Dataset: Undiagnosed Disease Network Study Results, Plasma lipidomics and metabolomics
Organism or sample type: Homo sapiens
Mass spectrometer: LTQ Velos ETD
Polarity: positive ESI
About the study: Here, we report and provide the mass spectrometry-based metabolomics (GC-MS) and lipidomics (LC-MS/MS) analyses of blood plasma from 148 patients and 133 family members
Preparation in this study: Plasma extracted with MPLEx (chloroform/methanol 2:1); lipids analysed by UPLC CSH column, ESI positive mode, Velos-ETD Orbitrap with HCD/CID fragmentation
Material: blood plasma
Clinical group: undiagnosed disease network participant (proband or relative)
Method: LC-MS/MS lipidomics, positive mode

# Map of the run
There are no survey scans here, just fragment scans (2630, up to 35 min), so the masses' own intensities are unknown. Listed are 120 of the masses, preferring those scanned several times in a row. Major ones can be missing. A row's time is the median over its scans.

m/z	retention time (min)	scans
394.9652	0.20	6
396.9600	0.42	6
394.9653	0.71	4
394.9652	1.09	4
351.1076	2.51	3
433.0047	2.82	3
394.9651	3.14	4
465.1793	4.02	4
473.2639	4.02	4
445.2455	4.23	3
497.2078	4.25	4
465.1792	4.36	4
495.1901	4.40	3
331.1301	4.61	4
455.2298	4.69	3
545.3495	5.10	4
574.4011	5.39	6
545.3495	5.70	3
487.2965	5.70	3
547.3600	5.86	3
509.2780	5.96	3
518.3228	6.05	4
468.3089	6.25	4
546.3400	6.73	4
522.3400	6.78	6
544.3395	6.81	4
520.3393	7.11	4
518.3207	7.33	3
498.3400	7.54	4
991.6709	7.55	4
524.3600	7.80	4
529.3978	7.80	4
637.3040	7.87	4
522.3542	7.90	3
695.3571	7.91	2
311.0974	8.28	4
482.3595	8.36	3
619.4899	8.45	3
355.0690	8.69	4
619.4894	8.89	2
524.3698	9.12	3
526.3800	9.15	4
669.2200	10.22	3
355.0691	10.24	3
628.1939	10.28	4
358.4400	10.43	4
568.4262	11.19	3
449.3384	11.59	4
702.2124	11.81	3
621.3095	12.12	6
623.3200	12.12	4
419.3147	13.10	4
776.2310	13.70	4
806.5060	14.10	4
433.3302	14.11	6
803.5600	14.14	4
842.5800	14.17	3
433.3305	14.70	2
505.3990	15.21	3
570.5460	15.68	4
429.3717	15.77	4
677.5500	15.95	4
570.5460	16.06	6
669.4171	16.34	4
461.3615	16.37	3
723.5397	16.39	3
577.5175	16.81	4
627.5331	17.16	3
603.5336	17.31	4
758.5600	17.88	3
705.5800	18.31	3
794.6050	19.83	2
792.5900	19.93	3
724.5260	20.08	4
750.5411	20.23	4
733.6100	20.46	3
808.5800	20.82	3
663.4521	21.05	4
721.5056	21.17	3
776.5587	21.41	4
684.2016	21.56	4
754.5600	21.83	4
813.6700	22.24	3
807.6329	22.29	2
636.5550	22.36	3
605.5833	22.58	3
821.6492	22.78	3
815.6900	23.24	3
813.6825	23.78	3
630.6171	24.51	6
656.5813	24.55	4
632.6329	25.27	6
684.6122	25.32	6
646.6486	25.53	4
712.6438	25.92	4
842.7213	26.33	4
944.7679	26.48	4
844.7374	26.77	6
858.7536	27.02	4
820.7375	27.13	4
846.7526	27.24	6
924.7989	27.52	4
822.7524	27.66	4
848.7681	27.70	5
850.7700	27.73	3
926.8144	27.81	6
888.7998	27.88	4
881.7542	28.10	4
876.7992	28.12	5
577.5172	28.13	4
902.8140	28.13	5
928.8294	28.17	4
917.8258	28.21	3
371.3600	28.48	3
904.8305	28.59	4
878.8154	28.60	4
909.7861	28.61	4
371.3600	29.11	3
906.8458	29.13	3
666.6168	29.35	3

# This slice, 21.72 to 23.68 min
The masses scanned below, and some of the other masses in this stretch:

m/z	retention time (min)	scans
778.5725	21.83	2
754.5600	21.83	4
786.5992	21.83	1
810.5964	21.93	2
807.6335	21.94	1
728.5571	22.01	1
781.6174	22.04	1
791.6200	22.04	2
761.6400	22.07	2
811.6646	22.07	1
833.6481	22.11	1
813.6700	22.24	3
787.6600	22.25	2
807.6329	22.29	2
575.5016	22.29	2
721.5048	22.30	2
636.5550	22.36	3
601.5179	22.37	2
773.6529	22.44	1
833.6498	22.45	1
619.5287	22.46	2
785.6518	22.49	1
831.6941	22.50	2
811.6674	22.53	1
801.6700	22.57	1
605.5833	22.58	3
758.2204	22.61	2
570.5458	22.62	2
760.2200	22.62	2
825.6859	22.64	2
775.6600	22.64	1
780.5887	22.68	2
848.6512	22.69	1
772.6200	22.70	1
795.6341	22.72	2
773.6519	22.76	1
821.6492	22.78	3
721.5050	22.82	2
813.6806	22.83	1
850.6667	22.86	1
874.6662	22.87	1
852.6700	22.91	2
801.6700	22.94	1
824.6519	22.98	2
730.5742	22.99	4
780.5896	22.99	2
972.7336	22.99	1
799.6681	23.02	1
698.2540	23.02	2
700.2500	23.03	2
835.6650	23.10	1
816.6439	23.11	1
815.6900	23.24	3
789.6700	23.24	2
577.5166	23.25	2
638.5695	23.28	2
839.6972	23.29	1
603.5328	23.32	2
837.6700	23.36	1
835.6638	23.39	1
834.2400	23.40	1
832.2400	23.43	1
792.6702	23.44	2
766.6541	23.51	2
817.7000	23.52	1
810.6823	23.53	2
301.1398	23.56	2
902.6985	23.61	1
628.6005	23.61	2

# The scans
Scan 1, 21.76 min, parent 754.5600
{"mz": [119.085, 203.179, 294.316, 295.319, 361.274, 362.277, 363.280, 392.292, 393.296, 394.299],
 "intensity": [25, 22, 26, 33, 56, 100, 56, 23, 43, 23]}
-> Fragments with one fitting formula: 119.085 C9H11+.

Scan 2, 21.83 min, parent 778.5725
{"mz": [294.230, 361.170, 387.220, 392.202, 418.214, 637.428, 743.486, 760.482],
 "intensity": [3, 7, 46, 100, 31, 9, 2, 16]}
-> Composition C45H81NO7P+; not identified further. A better scan would help confirm this.

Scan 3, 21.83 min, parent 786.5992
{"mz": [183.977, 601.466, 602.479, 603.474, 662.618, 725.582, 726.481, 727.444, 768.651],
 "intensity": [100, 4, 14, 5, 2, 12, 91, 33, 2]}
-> Best ion formula, uncertain: C44H85NO8P+.

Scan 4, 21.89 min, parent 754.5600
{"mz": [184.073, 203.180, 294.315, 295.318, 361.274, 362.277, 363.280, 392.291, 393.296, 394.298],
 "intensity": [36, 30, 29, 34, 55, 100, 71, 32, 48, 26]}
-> Unknown.

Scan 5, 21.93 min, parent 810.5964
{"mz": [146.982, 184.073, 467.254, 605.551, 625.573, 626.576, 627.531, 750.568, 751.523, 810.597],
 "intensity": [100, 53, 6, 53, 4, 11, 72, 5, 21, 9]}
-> Best ion formula, uncertain: C44H86NNaO8P+. A better scan would help confirm this. Confidence 0.88.
Peak formulas, by exact mass: 146.982 = C2H5NaO4P+; 467.254 = C23H41NaO6P+; 605.551 = C39H73O4+; 627.531 = C39H72NaO4+; 751.523 = C41H77NaO8P+ loss of C3H9N; 810.597 = C44H86NNaO8P+ (precursor)

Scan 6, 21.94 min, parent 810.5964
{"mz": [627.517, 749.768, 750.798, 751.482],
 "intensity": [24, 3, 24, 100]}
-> Composition C44H86NNaO8P+; not identified further. A better scan would help confirm this. Some main peaks are unassigned, so the spectrum may be mixed.

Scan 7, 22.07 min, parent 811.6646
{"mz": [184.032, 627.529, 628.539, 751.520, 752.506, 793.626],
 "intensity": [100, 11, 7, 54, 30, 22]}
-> Best ion formula, uncertain: C47H92N2O6P+. A better scan would help confirm this.

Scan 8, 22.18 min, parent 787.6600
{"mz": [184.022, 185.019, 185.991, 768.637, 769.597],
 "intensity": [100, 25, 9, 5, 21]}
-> Best ion formula, uncertain: C45H90N2O6P+. The selected precursor is its M+2 isotope peak.

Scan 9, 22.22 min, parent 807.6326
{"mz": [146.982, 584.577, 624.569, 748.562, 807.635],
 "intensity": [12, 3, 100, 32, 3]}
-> Tentatively the lipid SM 40:2;O2 (C45H89N2O6P, [M+Na]+). Confidence 0.51.
Peak formulas, by exact mass: 146.982 = C2H5NaO4P+; 748.562 = C42H80NNaO6P+ loss of C3H9N; 807.635 = C45H89N2NaO6P+ (precursor)

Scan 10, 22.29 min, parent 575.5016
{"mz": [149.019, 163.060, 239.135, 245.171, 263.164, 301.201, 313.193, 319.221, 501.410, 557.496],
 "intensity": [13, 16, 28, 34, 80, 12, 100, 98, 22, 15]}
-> Best ion formula, uncertain: C37H67O4+. Some main peaks are unassigned, so the spectrum may be mixed.

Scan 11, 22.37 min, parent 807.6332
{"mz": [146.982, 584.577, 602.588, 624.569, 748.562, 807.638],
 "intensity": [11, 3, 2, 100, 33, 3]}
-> Tentatively the lipid SM 40:2;O2 (C45H89N2O6P, [M+Na]+). Confidence 0.51.
Peak formulas, by exact mass: 146.982 = C2H5NaO4P+; 748.562 = C42H80NNaO6P+ loss of C3H9N; 807.638 = C45H89N2NaO6P+ (precursor)

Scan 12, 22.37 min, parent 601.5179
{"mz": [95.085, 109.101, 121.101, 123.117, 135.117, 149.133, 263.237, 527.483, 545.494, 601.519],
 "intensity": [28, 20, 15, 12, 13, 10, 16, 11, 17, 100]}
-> Best ion formula, uncertain: C39H69O4+. Confidence 0.85.
Peak formulas, by exact mass: 95.085 = C7H11+; 109.101 = C8H13+; 121.101 = C9H13+; 123.117 = C9H15+; 135.117 = C10H15+; 149.133 = C11H17+; 263.237 = C18H31O+; 527.483 = C36H63O2+ loss of C3H6O2; 545.494 = C36H65O3+ loss of C3H4O; 601.519 = C39H69O4+ (precursor)

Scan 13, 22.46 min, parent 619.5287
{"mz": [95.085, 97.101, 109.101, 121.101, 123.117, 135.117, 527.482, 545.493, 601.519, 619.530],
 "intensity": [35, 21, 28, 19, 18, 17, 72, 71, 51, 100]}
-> C39H71O5+; most likely C39H70O5 as [M+H]+. No structure assigned. Confidence 0.85.
Peak formulas, by exact mass: 95.085 = C7H11+; 97.101 = C7H13+; 109.101 = C8H13+; 121.101 = C9H13+; 123.117 = C9H15+; 135.117 = C10H15+; 527.482 = C36H63O2+ loss of C3H8O3; 545.493 = C36H65O3+ loss of C3H6O2; 601.519 = C39H69O4+ loss of H2O; 619.530 = C39H71O5+ (precursor)

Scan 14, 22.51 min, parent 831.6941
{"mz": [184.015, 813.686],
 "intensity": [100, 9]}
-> Likely the lipid SM 42:1;O3 (C47H95N2O7P, [M+H]+). A better scan would help confirm this. Confidence 0.73.
Peak formulas, by exact mass: 184.015 = C7H7NO3P+; 813.686 = C47H94N2O6P+ loss of H2O

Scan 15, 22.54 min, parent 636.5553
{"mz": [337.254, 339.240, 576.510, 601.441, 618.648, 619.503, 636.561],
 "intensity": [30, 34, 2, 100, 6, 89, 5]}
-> Composition C39H74NO5+; not identified further. A better scan would help confirm this. Some main peaks are unassigned, so the spectrum may be mixed.

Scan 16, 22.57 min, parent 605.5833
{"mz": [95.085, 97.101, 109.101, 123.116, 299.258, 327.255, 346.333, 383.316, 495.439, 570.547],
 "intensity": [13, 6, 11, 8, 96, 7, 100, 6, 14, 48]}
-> Precursor loses H2O + NH3 to 570.547. Fragments with one fitting formula: 123.116 C9H15+, 109.101 C8H13+, 97.101 C7H13+, 95.085 C7H11+.

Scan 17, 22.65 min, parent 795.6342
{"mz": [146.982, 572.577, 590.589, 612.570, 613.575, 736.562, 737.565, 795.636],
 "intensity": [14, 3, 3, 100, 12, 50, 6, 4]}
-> C44H89N2NaO6P+; most likely C44H89N2O6P as [M+Na]+. No structure assigned. Confidence 0.78. Likely class: Sphingolipids.
Peak formulas, by exact mass: 146.982 = C2H5NaO4P+; 736.562 = C41H80NNaO6P+ loss of C3H9N; 795.636 = C44H89N2NaO6P+ (precursor)

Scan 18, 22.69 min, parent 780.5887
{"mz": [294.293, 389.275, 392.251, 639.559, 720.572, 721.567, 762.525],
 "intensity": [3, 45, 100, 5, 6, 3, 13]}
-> Best ion formula, uncertain: C45H83NO7P+. Confidence 0.79. Likely class: Glycerophospholipids. A better scan would help confirm this.

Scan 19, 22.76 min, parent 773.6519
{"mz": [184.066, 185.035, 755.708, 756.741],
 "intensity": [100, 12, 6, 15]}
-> Appears at about the same time as scan 17, and together they fit one molecule, C44H89N2O6P, as [M+Na]+ there and [M+H]+ here. So this ion is probably C44H90N2O6P+.

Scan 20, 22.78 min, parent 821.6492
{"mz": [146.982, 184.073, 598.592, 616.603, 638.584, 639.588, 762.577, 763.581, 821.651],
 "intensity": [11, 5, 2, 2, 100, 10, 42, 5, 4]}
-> C46H91N2NaO6P+; most likely C46H91N2O6P as [M+Na]+. No structure assigned. Confidence 0.99.
Peak formulas, by exact mass: 146.982 = C2H5NaO4P+; 638.584 = C41H77NNaO2+; 762.577 = C43H82NNaO6P+ loss of C3H9N; 821.651 = C46H91N2NaO6P+ (precursor)

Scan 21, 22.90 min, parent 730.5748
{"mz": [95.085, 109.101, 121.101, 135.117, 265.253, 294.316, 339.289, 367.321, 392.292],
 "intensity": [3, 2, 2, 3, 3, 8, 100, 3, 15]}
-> Composition C41H81NO7P+; not identified further. Confidence 1.00. Likely class: Glycerophospholipids.
Peak formulas, by exact mass: 294.316 = C20H40N+; 339.289 = C21H39O3+; 392.292 = C20H43NO4P+

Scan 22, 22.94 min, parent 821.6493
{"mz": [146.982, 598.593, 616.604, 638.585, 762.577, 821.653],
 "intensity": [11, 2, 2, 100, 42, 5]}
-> C46H91N2NaO6P+; most likely C46H91N2O6P as [M+Na]+. No structure assigned. Confidence 0.99. Likely class: Sphingolipids.
Peak formulas, by exact mass: 146.982 = C2H5NaO4P+; 762.577 = C43H82NNaO6P+ loss of C3H9N; 821.653 = C46H91N2NaO6P+ (precursor)

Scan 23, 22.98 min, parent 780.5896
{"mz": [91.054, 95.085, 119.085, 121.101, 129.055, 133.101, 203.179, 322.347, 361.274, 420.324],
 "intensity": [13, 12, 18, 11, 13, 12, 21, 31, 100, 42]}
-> Composition C45H83NO7P+; not identified further. Confidence 1.00. Likely class: Glycerophospholipids.
Peak formulas, by exact mass: 91.054 = C7H7+; 95.085 = C7H11+; 119.085 = C9H11+; 121.101 = C9H13+; 129.055 = C6H9O3+; 133.101 = C10H13+; 203.179 = C15H23+; 322.347 = C22H44N+; 361.274 = C23H37O3+; 420.324 = C22H47NO4P+

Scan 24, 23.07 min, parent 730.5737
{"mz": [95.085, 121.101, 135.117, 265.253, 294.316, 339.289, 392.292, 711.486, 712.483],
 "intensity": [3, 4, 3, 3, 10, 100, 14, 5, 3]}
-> Composition C41H81NO7P+; not identified further. Confidence 1.00. Likely class: Glycerophospholipids.
Peak formulas, by exact mass: 294.316 = C20H40N+; 339.289 = C21H39O3+; 392.292 = C20H43NO4P+

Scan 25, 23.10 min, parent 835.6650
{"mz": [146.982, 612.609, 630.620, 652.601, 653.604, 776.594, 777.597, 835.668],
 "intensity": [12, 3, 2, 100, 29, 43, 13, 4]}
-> [M+Na]+ of SM 42:2;O2, C47H93N2O6P. Confidence 0.92.
Peak formulas, by exact mass: 146.982 = C2H5NaO4P+; 776.594 = C44H84NNaO6P+ loss of C3H9N; 835.668 = C47H93N2NaO6P+ (precursor)

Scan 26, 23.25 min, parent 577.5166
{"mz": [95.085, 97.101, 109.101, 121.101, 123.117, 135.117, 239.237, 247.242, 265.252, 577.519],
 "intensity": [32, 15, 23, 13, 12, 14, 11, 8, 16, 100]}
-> Composition C37H69O4+; not identified further. Confidence 1.00. Likely class: Glycerolipids.
Peak formulas, by exact mass: 95.085 = C7H11+; 97.101 = C7H13+; 109.101 = C8H13+; 121.101 = C9H13+; 123.117 = C9H15+; 135.117 = C10H15+; 239.237 = C16H31O+; 247.242 = C18H31+; 265.252 = C18H33O+; 577.519 = C37H69O4+ (precursor)

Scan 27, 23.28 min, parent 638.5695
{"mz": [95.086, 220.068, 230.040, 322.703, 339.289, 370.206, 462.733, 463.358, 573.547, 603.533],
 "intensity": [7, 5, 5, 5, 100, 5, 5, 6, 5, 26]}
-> Level 3: DG 18:1_18:1 | C39H72O5 | [M+NH4]+. Double-bond positions are not determined.
Peak formulas, by exact mass: 95.086 = C7H11+; 339.289 = C21H39O3+; 603.533 = C39H71O4+ loss of H2O + NH3

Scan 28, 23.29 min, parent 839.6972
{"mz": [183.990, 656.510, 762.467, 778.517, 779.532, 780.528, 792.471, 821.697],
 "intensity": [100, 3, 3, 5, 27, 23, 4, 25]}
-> Best ion formula, uncertain: C49H96N2O6P+. A better scan would help confirm this. Some main peaks are unassigned, so the spectrum may be mixed.

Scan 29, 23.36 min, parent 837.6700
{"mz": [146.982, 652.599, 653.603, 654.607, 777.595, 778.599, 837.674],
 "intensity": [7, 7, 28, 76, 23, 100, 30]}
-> Best ion formula, uncertain: C47H93N2NaO6P+. The selected precursor is its M+2 isotope peak.

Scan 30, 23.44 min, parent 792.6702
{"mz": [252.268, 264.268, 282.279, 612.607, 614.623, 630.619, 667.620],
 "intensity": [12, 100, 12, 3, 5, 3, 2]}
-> Likely the lipid HexCer 42:2;O2 (C48H91NO8, [M+H-H2O]+). Confidence 0.82.
Peak formulas, by exact mass: 252.268 = C17H34N+; 264.268 = C18H34N+; 282.279 = C18H36NO+; 614.623 = C42H80NO+

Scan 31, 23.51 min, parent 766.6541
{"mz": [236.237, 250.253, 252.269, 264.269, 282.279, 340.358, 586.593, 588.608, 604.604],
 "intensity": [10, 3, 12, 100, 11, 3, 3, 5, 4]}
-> C46H88NO7+; most likely C46H89NO8 as [M+H-H2O]+. No structure assigned. Confidence 0.98.
Peak formulas, by exact mass: 236.237 = C16H30N+; 252.269 = C17H34N+; 264.269 = C18H34N+; 282.279 = C18H36NO+; 588.608 = C40H78NO+

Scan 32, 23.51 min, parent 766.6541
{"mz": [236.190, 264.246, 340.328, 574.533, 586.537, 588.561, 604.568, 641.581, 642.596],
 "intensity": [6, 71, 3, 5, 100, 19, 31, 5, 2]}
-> Composition C46H88NO7+; not identified further. A better scan would help confirm this.

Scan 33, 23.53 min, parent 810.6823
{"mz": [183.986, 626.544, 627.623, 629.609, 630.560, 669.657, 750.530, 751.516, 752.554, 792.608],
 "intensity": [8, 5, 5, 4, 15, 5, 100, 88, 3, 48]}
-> Best ion formula, uncertain: C48H92NO8+. A better scan would help confirm this. Some main peaks are unassigned, so the spectrum may be mixed.

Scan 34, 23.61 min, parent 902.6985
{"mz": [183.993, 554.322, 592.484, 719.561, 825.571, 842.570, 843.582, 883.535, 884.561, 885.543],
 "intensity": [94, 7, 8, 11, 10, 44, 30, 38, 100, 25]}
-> Best ion formula, uncertain: C54H97NO7P+. A better scan would help confirm this. Some main peaks are unassigned, so the spectrum may be mixed.

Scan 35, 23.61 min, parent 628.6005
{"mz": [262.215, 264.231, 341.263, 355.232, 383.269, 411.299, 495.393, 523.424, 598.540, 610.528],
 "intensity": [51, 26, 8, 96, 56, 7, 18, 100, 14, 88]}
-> Composition C42H78NO2+; not identified further. A better scan would help confirm this. Some main peaks are unassigned, so the spectrum may be mixed.

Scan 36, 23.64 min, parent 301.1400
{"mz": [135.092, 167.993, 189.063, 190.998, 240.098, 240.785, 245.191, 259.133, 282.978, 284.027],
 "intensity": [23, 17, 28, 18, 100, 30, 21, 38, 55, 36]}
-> Composition C16H22NaO4+; not identified further. This ion alone may not settle the call. Some main peaks are unassigned, so the spectrum may be mixed.

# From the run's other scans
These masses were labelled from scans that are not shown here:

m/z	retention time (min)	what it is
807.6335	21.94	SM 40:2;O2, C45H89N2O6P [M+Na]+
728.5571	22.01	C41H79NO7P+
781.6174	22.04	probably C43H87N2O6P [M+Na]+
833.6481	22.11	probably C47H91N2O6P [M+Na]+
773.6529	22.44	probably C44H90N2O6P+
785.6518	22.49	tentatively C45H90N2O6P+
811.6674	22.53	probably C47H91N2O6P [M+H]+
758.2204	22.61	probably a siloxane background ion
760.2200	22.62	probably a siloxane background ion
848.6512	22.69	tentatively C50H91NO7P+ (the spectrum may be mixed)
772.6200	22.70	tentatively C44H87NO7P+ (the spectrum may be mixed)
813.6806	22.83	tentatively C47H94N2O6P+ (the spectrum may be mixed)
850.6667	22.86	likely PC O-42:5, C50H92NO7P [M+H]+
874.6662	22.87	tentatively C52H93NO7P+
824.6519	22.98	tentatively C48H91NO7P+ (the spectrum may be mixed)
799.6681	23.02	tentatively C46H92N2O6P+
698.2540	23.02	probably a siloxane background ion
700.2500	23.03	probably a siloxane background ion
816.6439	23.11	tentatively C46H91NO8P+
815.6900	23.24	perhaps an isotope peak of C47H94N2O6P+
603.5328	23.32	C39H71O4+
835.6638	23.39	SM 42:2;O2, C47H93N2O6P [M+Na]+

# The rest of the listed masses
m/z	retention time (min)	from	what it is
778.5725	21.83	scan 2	probably C45H81NO7P+
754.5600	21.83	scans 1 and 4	unassigned
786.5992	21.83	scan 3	tentatively C44H85NO8P+
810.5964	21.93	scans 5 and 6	tentatively C44H86NNaO8P+
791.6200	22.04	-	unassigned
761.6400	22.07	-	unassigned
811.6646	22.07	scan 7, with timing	probably [M+H]+ of the molecule that gives 833.6481 (C47H91N2O6P)
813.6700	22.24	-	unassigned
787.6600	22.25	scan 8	perhaps an isotope peak of C45H90N2O6P+
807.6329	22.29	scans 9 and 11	tentatively SM 40:2;O2, C45H89N2O6P [M+Na]+
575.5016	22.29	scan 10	tentatively C37H67O4+ (the spectrum may be mixed)
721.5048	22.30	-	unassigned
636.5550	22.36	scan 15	probably C39H74NO5+ (the spectrum may be mixed)
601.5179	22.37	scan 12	tentatively C39H69O4+
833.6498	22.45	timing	probably [M+Na]+ of the molecule that gives 811.6674 (C47H91N2O6P)
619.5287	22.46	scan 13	probably C39H70O5 [M+H]+
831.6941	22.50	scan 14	likely SM 42:1;O3, C47H95N2O7P [M+H]+
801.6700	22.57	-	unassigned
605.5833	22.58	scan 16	unassigned
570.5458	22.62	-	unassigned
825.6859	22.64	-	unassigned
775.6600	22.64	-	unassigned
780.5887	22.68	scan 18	tentatively C45H83NO7P+
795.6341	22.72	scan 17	probably C44H89N2O6P [M+Na]+
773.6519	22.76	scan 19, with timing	probably [M+H]+ of the molecule that gives 795.6341 (C44H89N2O6P)
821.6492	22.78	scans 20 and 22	probably C46H91N2O6P [M+Na]+
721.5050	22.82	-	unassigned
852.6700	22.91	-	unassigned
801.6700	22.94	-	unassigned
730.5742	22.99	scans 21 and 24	C41H81NO7P+
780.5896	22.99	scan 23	C45H83NO7P+
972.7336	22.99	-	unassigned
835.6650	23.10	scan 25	SM 42:2;O2, C47H93N2O6P [M+Na]+
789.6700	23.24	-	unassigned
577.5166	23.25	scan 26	C37H69O4+
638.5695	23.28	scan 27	DG 18:1_18:1, C39H72O5 [M+NH4]+
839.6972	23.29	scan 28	tentatively C49H96N2O6P+ (the spectrum may be mixed)
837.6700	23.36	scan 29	perhaps an isotope peak of C47H93N2NaO6P+
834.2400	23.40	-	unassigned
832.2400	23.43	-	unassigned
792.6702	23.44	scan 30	likely HexCer 42:2;O2, C48H91NO8 [M+H-H2O]+
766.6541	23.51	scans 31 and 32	probably C46H89NO8 [M+H-H2O]+
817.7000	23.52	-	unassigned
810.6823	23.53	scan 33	tentatively C48H92NO8+ (the spectrum may be mixed)
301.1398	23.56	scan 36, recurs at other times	probably C16H22NaO4+ (the spectrum may be mixed) (perhaps background, or a peak's tail)
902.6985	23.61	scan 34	tentatively C54H97NO7P+ (the spectrum may be mixed)
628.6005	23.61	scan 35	probably C42H78NO2+ (the spectrum may be mixed)

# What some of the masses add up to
- At 22.11 min, 2 masses probably come from one molecule, C47H91N2O6P: 833.6481 [M+Na]+ and 811.6646 [M+H]+.
- At 22.53 min, 2 masses probably come from one molecule, C47H91N2O6P: 811.6674 [M+H]+ and 833.6498 [M+Na]+.
- At 22.72 min, 2 masses probably come from one molecule, C44H89N2O6P: 795.6341 [M+Na]+ and 773.6519 [M+H]+.